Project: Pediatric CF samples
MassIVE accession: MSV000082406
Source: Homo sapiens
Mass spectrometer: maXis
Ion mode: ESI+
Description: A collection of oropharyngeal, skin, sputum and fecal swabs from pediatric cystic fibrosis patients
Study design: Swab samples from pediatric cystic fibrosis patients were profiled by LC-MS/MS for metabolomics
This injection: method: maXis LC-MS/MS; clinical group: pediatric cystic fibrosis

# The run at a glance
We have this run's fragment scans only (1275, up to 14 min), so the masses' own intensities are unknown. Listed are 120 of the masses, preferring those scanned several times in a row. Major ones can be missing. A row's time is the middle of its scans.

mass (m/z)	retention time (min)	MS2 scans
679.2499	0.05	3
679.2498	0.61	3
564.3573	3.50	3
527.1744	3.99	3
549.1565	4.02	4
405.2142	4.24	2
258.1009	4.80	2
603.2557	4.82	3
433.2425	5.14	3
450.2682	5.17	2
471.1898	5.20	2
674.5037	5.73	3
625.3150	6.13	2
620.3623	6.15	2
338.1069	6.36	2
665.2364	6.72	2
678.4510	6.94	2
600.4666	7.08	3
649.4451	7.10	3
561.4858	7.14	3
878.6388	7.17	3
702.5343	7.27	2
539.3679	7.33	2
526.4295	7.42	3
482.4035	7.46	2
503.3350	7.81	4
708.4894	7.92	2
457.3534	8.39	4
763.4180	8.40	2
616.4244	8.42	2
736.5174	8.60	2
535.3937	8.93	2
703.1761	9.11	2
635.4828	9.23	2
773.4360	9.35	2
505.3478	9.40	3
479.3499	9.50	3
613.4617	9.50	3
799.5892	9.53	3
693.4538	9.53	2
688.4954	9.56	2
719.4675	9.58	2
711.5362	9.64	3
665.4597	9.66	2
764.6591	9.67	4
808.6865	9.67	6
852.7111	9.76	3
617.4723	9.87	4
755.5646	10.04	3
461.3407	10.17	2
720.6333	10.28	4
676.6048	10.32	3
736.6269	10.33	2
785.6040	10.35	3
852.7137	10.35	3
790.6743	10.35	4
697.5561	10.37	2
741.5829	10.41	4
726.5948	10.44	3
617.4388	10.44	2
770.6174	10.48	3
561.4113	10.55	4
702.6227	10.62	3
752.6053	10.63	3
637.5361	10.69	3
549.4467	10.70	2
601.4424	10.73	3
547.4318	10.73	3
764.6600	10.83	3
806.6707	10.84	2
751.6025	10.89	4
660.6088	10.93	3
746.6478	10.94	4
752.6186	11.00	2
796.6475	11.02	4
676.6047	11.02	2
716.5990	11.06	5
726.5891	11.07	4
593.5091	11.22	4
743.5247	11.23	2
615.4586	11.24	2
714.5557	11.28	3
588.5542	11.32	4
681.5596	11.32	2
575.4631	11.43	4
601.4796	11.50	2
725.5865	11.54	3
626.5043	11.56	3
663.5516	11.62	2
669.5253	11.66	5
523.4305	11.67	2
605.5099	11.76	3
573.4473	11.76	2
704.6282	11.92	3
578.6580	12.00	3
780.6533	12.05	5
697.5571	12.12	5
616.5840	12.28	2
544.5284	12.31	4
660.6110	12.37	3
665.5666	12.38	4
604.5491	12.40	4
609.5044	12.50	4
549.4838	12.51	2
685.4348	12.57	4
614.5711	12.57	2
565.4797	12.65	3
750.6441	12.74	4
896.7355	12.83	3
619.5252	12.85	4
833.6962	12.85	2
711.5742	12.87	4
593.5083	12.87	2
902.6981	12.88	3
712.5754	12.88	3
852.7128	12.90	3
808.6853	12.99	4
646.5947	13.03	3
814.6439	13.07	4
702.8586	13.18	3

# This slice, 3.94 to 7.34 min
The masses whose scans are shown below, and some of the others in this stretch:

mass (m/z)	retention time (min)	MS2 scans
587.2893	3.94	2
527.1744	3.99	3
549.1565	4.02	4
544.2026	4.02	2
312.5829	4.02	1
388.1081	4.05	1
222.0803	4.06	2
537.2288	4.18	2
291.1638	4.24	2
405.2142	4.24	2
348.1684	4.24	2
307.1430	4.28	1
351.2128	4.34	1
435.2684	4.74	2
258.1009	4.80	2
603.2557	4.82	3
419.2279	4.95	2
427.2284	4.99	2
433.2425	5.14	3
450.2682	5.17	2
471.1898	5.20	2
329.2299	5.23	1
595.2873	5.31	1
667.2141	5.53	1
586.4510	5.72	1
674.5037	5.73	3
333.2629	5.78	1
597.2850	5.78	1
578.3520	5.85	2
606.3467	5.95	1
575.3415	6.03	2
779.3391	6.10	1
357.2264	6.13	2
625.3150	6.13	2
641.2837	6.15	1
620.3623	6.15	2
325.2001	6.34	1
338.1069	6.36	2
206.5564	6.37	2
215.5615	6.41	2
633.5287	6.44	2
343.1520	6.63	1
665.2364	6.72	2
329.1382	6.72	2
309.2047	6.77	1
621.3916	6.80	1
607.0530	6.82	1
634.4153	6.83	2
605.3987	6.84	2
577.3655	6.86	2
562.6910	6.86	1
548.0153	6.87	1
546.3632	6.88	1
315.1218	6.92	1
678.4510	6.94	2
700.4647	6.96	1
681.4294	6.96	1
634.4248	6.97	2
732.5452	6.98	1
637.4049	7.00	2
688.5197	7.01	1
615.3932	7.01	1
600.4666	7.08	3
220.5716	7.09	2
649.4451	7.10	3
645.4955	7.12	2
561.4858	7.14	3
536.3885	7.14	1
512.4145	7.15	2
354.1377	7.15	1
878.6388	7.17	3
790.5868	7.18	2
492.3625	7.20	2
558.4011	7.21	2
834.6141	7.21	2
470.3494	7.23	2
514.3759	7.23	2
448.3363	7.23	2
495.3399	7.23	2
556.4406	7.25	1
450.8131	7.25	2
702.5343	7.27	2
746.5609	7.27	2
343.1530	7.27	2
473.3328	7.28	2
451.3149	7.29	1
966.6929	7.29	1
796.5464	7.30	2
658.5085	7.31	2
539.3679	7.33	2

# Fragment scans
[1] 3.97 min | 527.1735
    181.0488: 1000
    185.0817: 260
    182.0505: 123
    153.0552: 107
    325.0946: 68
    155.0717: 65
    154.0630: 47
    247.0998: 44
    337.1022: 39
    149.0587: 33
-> Composition C24H31O13+; not identified further. Another ion of the same compound would help confirm this.
Peaks:
m/z 181.0488 C9H9O4+

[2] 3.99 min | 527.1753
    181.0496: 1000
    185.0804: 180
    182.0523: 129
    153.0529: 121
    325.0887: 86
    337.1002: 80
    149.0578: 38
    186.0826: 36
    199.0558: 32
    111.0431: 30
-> Composition C24H31O13+; not identified further. Another ion of the same compound would help confirm this.
Peaks:
m/z 181.0496 C9H9O4+
m/z 185.0804 C9H13O4+

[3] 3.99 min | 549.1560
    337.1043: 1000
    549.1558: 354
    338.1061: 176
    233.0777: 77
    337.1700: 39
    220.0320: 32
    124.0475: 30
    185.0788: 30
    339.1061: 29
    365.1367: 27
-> [M+Na]+ of C24H30O13; a weak lead is COc1cc(C(=O)OCC2OC(Oc3cc(OC)c(OC)c(OC)c3)C(O)C(O)C2O)cc(OC)c1O or something close to it. Another ion of the same compound would help confirm this.
Peaks:
m/z 233.0777 C11H14NaO4+
m/z 549.1558 C24H30NaO13+ (precursor)

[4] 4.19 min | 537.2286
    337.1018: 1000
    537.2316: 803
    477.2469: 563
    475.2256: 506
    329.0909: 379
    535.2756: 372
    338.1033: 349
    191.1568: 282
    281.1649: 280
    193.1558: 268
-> Composition C25H38NaO11+; not identified further. Another ion of the same compound would help confirm this. Much of the strong signal is not assigned to this ion.

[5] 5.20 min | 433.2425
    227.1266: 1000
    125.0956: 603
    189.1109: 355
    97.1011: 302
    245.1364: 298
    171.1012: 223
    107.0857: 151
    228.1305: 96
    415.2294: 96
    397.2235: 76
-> Best ion formula, uncertain: C21H37O9+.
Peaks:
m/z 97.1011 C7H13+
m/z 107.0857 C8H11+
m/z 125.0956 C8H13O+
m/z 171.1012 C9H15O3+
m/z 189.1109 C9H17O4+
m/z 227.1266 C12H19O4+
m/z 245.1364 C12H21O5+
m/z 415.2294 C21H35O8+

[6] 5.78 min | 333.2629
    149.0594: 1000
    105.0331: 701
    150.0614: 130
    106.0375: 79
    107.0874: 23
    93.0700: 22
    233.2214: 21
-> Ranked ion formulas (unconfirmed): C18H37O5+ 0.76. If right, neutral C18H36O5, [M+H]+. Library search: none.

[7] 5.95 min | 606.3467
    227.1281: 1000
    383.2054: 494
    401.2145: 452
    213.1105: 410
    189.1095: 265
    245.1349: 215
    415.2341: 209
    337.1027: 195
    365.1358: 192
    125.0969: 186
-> Composition C29H52NO12+; not identified further. Another ion of the same compound would help confirm this.
Peaks:
m/z 213.1105 C11H17O4+
m/z 227.1281 C12H19O4+
m/z 383.2054 C20H31O7+
m/z 401.2145 C20H33O8+

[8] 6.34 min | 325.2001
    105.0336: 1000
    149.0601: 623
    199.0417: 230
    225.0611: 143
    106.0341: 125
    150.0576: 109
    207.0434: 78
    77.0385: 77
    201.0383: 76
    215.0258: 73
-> Ion C18H29O5+, likely [M+H]+ of C18H28O5; structure open.
Peaks:
m/z 77.0385 C6H5+
m/z 105.0336 C7H5O+
m/z 149.0601 C9H9O2+
Candidates for C18H28O5 [M+H]+, with the chance of each:
2-[2-[2-(2-methylbutoxy)ethoxy]ethoxy]ethyl benzoate, CCC(C)COCCOCCOCCOC(=O)c1ccccc1: 0.20
2-(3-hexoxy-2-hydroxypropoxy)ethyl benzoate, CCCCCCOCC(O)COCCOC(=O)c1ccccc1: 0.17
2-[2-(2-pentoxyethoxy)ethoxy]ethyl benzoate, CCCCCOCCOCCOCCOC(=O)c1ccccc1: 0.14
other: 0.49

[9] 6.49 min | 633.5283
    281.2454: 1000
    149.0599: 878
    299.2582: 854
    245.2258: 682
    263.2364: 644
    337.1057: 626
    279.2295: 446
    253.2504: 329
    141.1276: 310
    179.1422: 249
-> Composition C36H73O8+; not identified further.
Peaks:
m/z 141.1276 C9H17O+
m/z 149.0599 C9H9O2+
m/z 179.1422 C12H19O+
m/z 245.2258 C18H29+
m/z 263.2364 C18H31O+
m/z 281.2454 C18H33O2+
m/z 299.2582 C18H35O3+

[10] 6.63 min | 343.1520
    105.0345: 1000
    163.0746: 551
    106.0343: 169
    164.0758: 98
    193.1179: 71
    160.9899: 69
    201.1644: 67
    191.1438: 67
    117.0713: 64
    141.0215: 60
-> Composition C20H23O5+; not identified further. This scan alone may not settle the call.

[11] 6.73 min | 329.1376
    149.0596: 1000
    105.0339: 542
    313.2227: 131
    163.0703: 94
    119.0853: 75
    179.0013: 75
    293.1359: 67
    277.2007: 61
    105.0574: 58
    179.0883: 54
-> Ion C19H21O5+, likely [M+H]+ of C19H20O5; structure open.
Peaks:
m/z 105.0339 C7H5O+
m/z 119.0853 C9H11+
m/z 149.0596 C9H9O2+

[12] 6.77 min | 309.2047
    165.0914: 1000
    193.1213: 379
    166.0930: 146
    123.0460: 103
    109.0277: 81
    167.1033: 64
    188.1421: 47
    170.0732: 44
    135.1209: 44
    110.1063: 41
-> Composition C18H29O4+; not identified further.
Peaks:
m/z 109.0277 C6H5O2+
m/z 165.0914 C10H13O2+
m/z 193.1213 C12H17O2+

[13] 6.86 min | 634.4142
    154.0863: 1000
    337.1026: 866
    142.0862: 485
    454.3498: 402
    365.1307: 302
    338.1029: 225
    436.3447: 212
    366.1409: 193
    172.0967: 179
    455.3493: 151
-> Neutral losses: C6H12O6 to 454.3498. By mass alone: 172.0967 C8H14NO3+, 154.0863 C8H12NO2+, 142.0862 C7H12NO2+. No confident formula. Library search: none.

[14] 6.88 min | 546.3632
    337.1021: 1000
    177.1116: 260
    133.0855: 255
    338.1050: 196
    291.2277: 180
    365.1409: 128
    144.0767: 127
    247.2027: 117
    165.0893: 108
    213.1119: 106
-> By mass alone: 133.0855 C6H13O3+. Possible markers: 133.0855 (polyethylene glycol unit). No confident formula. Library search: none.

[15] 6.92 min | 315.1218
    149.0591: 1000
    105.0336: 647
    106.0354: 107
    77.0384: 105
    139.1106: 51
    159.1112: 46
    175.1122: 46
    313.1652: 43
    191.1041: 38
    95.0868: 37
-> Tentatively Diethylene glycol dibenzoate, O=C(OCCOCCOC(=O)c1ccccc1)c1ccccc1 (C18H18O5, [M+H]+). This scan alone may not settle the call.
Peaks:
m/z 77.0384 C6H5+
m/z 105.0336 C7H5O+
m/z 149.0591 C9H9O2+
m/z 175.1122 C12H15O+
Candidates for C18H18O5 [M+H]+, with the chance of each:
Diethylene glycol dibenzoate, O=C(OCCOCCOC(=O)c1ccccc1)c1ccccc1: 0.68
other: 0.32

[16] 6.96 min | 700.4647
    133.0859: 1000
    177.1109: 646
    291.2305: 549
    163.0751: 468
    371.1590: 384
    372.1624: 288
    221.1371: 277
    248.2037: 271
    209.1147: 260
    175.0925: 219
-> By mass alone: 133.0859 C6H13O3+. Possible markers: 133.0859 (polyethylene glycol unit). No confident formula. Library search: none.

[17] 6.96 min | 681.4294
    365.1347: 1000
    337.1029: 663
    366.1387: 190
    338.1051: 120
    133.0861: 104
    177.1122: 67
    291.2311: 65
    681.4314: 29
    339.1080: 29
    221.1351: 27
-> By mass alone: 133.0861 C6H13O3+. Ranked ion formulas (unconfirmed): C36H61N2O10+ 0.15. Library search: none.

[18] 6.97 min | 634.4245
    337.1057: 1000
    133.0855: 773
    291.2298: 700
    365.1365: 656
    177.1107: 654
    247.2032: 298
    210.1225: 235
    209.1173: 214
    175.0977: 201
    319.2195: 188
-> By mass alone: 133.0855 C6H13O3+. Possible markers: 133.0855 (polyethylene glycol unit). No confident formula. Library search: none.

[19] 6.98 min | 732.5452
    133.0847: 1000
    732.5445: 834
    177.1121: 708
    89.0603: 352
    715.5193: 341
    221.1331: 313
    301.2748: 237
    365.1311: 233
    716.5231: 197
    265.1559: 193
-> Best ion formula, uncertain: C36H78NO13+.
Peaks:
m/z 89.0603 C4H9O2+
m/z 133.0847 C6H13O3+
m/z 177.1121 C8H17O4+
m/z 301.2748 C21H35N+•
m/z 715.5193 C36H75O13+
m/z 732.5445 C36H78NO13+ (precursor)

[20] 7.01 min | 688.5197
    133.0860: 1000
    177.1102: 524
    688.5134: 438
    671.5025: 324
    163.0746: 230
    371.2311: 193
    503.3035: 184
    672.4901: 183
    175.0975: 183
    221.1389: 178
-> [M+NH4]+ of C34H70O12; a weak lead is CCCCCCCCCCCCOCCOCCOCCOCCOCCOCCOCCOCCOCCOCCOCCO or something close to it.
Peaks:
m/z 133.0860 C6H13O3+
m/z 163.0746 C10H11O2+
m/z 371.2311 C19H33NO6+•
m/z 503.3035 C22H47O12+
m/z 672.4901 C33H70NO12+
m/z 688.5134 C34H74NO12+ (precursor)
Candidates for C34H70O12 [M+NH4]+, with the chance of each:
CCCCCCCCCCCCOCCOCCOCCOCCOCCOCCOCCOCCOCCOCCOCCO: 0.38
CCCCCCCCCOCCOCCOCCOCCOCCOCCOCCOCCOCCOCCOCCOCCC: 0.09
CCCCCCCOCCOCCOCCOCCOCCOCCOCCOCCOCCOCCOCCOCCCCC: 0.03
other: 0.50

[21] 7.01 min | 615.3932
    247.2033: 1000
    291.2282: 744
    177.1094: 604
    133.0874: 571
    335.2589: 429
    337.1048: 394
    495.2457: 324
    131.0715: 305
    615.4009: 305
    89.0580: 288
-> No confident formula. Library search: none.

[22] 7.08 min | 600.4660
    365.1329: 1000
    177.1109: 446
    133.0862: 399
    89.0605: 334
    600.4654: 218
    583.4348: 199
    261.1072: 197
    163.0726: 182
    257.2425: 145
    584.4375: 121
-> Composition C30H66NO10+; not identified further.

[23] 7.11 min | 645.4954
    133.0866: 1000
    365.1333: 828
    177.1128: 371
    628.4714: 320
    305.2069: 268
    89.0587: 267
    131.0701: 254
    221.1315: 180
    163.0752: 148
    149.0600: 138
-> Neutral losses: NH3 to 628.4714. By mass alone: 131.0701 C6H11O3+, 89.0587 C4H9O2+. Possible markers: 89.0587 (polyethylene glycol unit). No confident formula. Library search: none.

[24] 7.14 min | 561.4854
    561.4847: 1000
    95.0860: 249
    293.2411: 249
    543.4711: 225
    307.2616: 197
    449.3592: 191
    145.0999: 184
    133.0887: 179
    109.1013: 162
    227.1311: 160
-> Best ion formula, uncertain: C36H65O4+.

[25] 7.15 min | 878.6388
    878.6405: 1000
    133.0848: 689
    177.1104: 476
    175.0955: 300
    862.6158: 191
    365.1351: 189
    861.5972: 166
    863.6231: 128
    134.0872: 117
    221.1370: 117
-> Best ion formula, uncertain: C43H92NO16+.

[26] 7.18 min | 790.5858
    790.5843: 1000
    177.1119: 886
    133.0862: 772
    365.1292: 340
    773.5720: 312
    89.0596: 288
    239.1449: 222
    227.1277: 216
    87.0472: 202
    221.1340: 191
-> Best ion formula, uncertain: C39H84NO14+. This scan alone may not settle the call.

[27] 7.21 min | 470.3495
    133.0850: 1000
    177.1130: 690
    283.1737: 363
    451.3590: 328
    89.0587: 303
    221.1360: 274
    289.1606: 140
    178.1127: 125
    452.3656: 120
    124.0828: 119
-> By mass alone: 89.0587 C4H9O2+. Possible markers: 89.0587 (polyethylene glycol unit). No confident formula. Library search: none.

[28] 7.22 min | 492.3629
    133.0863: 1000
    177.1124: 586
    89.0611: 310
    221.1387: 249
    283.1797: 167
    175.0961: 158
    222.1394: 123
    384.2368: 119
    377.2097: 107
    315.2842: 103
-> By mass alone: 133.0863 C6H13O3+. Possible markers: 133.0863 (polyethylene glycol unit). No confident formula. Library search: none.

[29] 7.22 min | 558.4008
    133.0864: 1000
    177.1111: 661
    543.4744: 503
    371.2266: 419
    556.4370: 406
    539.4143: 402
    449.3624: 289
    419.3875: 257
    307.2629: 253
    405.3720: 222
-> By mass alone: 133.0864 C6H13O3+. Possible markers: 133.0864 (polyethylene glycol unit). No confident formula. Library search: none.

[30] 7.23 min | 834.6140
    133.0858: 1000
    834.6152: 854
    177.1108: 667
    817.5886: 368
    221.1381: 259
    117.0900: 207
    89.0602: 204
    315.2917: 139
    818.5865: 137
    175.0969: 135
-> Best ion formula, uncertain: C41H88NO15+.
Peaks:
m/z 89.0602 C4H9O2+
m/z 117.0900 C6H13O2+
m/z 133.0858 C6H13O3+
m/z 175.0969 C8H15O4+
m/z 177.1108 C8H17O4+
m/z 221.1381 C10H21O5+
m/z 315.2917 C22H37N+•
m/z 817.5886 C41H85O15+
m/z 834.6152 C41H88NO15+ (precursor)
Candidates for C41H84O15 [M+NH4]+, with the chance of each:
CCCCCCCCCCCCCOCCOCCOCCOCCOCCOCCOCCOCCOCCOCCOCCOCCOCCOCCO: 0.33
CC(C)CCCCCCCCCCOCCOCCOCCOCCOCCOCCOCCOCCOCCOCCOCCOCCOCCOCCO: 0.08
other: 0.59

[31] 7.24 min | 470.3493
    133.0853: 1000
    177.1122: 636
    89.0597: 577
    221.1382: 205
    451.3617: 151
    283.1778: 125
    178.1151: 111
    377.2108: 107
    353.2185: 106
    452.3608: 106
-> By mass alone: 89.0597 C4H9O2+. Possible markers: 89.0597 (polyethylene glycol unit). No confident formula. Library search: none.

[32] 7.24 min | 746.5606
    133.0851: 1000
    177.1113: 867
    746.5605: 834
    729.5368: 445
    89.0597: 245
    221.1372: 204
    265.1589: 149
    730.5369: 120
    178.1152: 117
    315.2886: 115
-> Best ion formula, uncertain: C37H80NO13+.
Peaks:
m/z 89.0597 C4H9O2+
m/z 133.0851 C6H13O3+
m/z 177.1113 C8H17O4+
m/z 221.1372 C10H21O5+
m/z 265.1589 C19H21O+
m/z 315.2886 C19H39O3+
m/z 729.5368 C37H77O13+
m/z 746.5605 C37H80NO13+ (precursor)
Candidates for C37H76O13 [M+NH4]+, with the chance of each:
CCCCCCCCCCCCCOCCOCCOCCOCCOCCOCCOCCOCCOCCOCCOCCOCCO: 0.28
CC(C)CCCCCCCCCCOCCOCCOCCOCCOCCOCCOCCOCCOCCOCCOCCOCCO: 0.04
CCCCCCC(CCCCC)COCCOCCOCCOCCOCCOCCOCCOCCOCCOCCOCCOCCO: 0.03
other: 0.65

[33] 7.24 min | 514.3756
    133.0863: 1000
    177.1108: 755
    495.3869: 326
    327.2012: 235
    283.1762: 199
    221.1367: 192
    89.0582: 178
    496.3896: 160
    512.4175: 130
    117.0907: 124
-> By mass alone: 133.0863 C6H13O3+, 117.0907 C6H13O2+. Possible markers: 133.0863 (polyethylene glycol unit). No confident formula. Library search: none.

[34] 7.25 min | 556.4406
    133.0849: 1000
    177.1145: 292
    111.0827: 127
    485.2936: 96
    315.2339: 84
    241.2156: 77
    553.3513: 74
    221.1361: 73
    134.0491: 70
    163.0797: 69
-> Composition C28H62NO9+; not identified further.
Peaks:
m/z 133.0849 C6H13O3+
m/z 177.1145 C11H15NO+•
m/z 241.2156 C15H29O2+

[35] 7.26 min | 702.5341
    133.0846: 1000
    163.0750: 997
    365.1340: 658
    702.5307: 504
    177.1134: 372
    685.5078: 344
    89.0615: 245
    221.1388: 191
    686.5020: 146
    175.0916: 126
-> Best ion formula, uncertain: C35H76NO12+. Likely class: Organooxygen compounds.
Peaks:
m/z 133.0846 C6H13O3+
m/z 163.0750 C10H11O2+
m/z 177.1134 C11H15NO+•
m/z 221.1388 C10H21O5+
m/z 685.5078 C35H73O12+
m/z 686.5020 C34H72NO12+
m/z 702.5307 C35H76NO12+ (precursor)

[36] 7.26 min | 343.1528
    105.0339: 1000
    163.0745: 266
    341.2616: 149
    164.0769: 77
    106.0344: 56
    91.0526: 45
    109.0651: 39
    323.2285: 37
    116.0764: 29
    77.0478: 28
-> Likely Di(propylene glycol) dibenzoate, CC(COCC(C)OC(=O)c1ccccc1)OC(=O)c1ccccc1 or a close isomer (C20H22O5, [M+H]+). Likely class: Benzene and substituted derivatives.
Peaks:
m/z 105.0339 C7H5O+
m/z 163.0745 C10H11O2+
Candidates for C20H22O5 [M+H]+, with the chance of each:
Di(propylene glycol) dibenzoate, CC(COCC(C)OC(=O)c1ccccc1)OC(=O)c1ccccc1: 0.29
2-(2-benzoyloxypropoxy)propyl benzoate, CC(COC(=O)c1ccccc1)OCC(C)OC(=O)c1ccccc1: 0.15
3-(3-benzoyloxypropoxy)propyl benzoate, O=C(OCCCOCCCOC(=O)c1ccccc1)c1ccccc1: 0.11
2-(1-benzoyloxypropan-2-yloxy)propyl benzoate, CC(COC(=O)c1ccccc1)OC(C)COC(=O)c1ccccc1: 0.06
other: 0.39

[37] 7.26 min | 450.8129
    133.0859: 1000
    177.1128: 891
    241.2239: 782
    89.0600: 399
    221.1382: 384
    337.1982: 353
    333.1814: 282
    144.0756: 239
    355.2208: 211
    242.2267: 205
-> By mass alone: 144.0756 C5H10N3O2+, 133.0859 C6H13O3+, 89.0600 C4H9O2+. Possible markers: 133.0859 (polyethylene glycol unit), 89.0600 (polyethylene glycol unit). No confident formula. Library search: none.

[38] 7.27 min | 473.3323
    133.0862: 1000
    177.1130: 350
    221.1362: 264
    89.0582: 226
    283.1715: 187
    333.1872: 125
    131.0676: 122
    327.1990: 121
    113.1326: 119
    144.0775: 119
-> By mass alone: 133.0862 C6H13O3+, 113.1326 C8H17+. Possible markers: 133.0862 (polyethylene glycol unit). No confident formula. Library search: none.

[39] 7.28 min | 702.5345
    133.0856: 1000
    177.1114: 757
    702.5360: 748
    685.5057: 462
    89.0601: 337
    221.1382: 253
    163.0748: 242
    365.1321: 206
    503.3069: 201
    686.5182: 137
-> [M+NH4]+ of C35H72O12; a weak lead is CCCCCCCCCCCCCOCCOCCOCCOCCOCCOCCOCCOCCOCCOCCOCCO or something close to it.
Peaks:
m/z 89.0601 C4H9O2+
m/z 133.0856 C6H13O3+
m/z 163.0748 C10H11O2+
m/z 177.1114 C8H17O4+
m/z 221.1382 C10H21O5+
m/z 503.3069 C22H47O12+
m/z 685.5057 C35H73O12+
m/z 702.5360 C35H76NO12+ (precursor)
Candidates for C35H72O12 [M+NH4]+, with the chance of each:
CCCCCCCCCCCCCOCCOCCOCCOCCOCCOCCOCCOCCOCCOCCOCCO: 0.41
CC(C)CCCCCCCCCCOCCOCCOCCOCCOCCOCCOCCOCCOCCOCCOCCO: 0.07
other: 0.52

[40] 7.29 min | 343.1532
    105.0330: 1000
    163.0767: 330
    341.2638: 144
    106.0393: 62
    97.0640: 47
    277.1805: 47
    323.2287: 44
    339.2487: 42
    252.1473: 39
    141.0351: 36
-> [M+H]+ of C20H22O5; a weak lead is Di(propylene glycol) dibenzoate, CC(COCC(C)OC(=O)c1ccccc1)OC(=O)c1ccccc1 or something close to it.
Peaks:
m/z 97.0640 C6H9O+
m/z 105.0330 C7H5O+
Candidates for C20H22O5 [M+H]+, with the chance of each:
Di(propylene glycol) dibenzoate, CC(COCC(C)OC(=O)c1ccccc1)OC(=O)c1ccccc1: 0.25
other: 0.75

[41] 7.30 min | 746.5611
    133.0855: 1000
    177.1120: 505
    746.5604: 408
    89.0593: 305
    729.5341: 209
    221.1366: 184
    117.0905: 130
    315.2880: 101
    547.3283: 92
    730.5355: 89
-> Best ion formula, uncertain: C37H80NO13+.
Peaks:
m/z 89.0593 C4H9O2+
m/z 117.0905 C6H13O2+
m/z 133.0855 C6H13O3+
m/z 177.1120 C8H17O4+
m/z 221.1366 C10H21O5+
m/z 315.2880 C19H39O3+
m/z 547.3283 C24H51O13+
m/z 729.5341 C37H77O13+
m/z 746.5604 C37H80NO13+ (precursor)
Candidates for C37H76O13 [M+NH4]+, with the chance of each:
CCCCCCCCCCCCCOCCOCCOCCOCCOCCOCCOCCOCCOCCOCCOCCOCCO: 0.28
CC(C)CCCCCCCCCCOCCOCCOCCOCCOCCOCCOCCOCCOCCOCCOCCOCCO: 0.04
CCCCCCC(CCCCC)COCCOCCOCCOCCOCCOCCOCCOCCOCCOCCOCCOCCO: 0.03
other: 0.65

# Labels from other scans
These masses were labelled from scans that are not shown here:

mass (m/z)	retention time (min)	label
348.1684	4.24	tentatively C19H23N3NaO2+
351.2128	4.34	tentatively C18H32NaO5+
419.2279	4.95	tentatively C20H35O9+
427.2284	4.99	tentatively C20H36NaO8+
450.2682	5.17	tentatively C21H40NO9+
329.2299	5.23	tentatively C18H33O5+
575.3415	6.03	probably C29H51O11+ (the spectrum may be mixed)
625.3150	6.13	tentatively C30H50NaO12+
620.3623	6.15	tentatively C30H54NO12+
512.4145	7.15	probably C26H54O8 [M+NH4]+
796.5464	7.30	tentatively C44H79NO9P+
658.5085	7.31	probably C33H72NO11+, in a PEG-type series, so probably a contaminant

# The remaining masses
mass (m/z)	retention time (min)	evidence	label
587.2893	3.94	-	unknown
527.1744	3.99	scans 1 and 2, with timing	probably [M+H]+ of the molecule that gives 549.1565 (C24H30O13)
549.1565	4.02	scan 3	tentatively COc1cc(C(=O)OCC2OC(Oc3cc(OC)c(OC)c(OC)c3)C(O)C(O)C2O)cc(OC)c1O or an isomer, C24H30O13 [M+Na]+
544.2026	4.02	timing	probably [M+NH4]+ of the molecule that gives 549.1565 (C24H30O13)
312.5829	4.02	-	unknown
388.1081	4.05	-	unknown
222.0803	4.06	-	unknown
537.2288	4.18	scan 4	probably C25H38NaO11+ (the spectrum may be mixed)
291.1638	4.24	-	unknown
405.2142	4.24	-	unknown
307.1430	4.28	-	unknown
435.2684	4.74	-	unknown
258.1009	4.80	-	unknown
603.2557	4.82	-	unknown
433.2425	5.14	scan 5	tentatively C21H37O9+
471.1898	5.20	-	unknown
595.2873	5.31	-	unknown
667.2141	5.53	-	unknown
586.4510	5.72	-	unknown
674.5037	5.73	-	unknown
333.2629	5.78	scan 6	unknown
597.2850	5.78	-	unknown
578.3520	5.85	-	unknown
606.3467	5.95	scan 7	probably C29H52NO12+
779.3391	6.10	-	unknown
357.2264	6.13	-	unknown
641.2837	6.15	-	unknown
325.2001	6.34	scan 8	probably C18H28O5 [M+H]+
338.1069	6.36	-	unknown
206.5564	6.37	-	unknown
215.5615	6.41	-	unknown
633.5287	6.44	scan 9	C36H73O8+
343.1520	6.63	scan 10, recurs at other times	probably C20H23O5+ (perhaps background, or a peak's tail)
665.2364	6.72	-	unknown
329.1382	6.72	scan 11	probably C19H20O5 [M+H]+
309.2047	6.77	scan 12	C18H29O4+
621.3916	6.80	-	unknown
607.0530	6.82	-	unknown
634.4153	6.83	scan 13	unknown
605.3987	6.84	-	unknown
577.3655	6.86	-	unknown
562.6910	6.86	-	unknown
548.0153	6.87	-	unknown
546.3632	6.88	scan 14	unknown
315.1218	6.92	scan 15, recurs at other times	tentatively Diethylene glycol dibenzoate, C18H18O5 [M+H]+, usually a lab contaminant (perhaps background, or a peak's tail)
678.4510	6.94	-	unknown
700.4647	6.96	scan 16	unknown
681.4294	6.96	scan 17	unknown
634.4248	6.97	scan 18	unknown
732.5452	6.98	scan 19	tentatively C36H78NO13+
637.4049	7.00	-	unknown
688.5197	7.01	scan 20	tentatively CCCCCCCCCCCCOCCOCCOCCOCCOCCOCCOCCOCCOCCOCCOCCO or an isomer, C34H70O12 [M+NH4]+, usually a lab contaminant
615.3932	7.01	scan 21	unknown
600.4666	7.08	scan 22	probably C30H66NO10+
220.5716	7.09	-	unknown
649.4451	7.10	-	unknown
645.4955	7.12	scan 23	unknown
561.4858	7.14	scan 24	tentatively C36H65O4+
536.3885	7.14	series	probably an ethoxylated polymer, in a series with steps of C2H4O
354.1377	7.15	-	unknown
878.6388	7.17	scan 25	tentatively C43H92NO16+, in a PEG-type series, so probably a contaminant
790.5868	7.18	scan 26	tentatively C39H84NO14+, in a PEG-type series, so probably a contaminant
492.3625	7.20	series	probably an ethoxylated polymer, in a series with steps of C2H4O
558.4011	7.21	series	probably an ethoxylated polymer, in a series with steps of C2H4O
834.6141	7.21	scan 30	tentatively C41H88NO15+, in a PEG-type series, so probably a contaminant
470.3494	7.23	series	probably an ethoxylated polymer, in a series with steps of C2H4O
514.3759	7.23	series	probably an ethoxylated polymer, in a series with steps of C2H4O
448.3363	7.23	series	probably an ethoxylated polymer, in a series with steps of C2H4O
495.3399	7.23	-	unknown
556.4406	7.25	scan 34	C28H62NO9+
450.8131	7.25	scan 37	unknown
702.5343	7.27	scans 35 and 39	tentatively CCCCCCCCCCCCCOCCOCCOCCOCCOCCOCCOCCOCCOCCOCCOCCO or an isomer, C35H72O12 [M+NH4]+, usually a lab contaminant
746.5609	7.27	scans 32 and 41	tentatively C37H80NO13+, in a PEG-type series, so probably a contaminant
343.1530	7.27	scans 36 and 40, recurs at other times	likely Di(propylene glycol) dibenzoate or an isomer, C20H22O5 [M+H]+, usually a lab contaminant (perhaps background, or a peak's tail)
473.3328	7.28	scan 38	unknown
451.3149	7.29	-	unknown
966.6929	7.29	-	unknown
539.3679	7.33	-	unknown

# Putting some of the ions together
- At 4.02 min, 3 masses probably come from one molecule, tentatively COc1cc(C(=O)OCC2OC(Oc3cc(OC)c(OC)c(OC)c3)C(O)C(O)C2O)cc(OC)c1O or an isomer (C24H30O13): 549.1565 [M+Na]+, 527.1744 [M+H]+ and 544.2026 [M+NH4]+.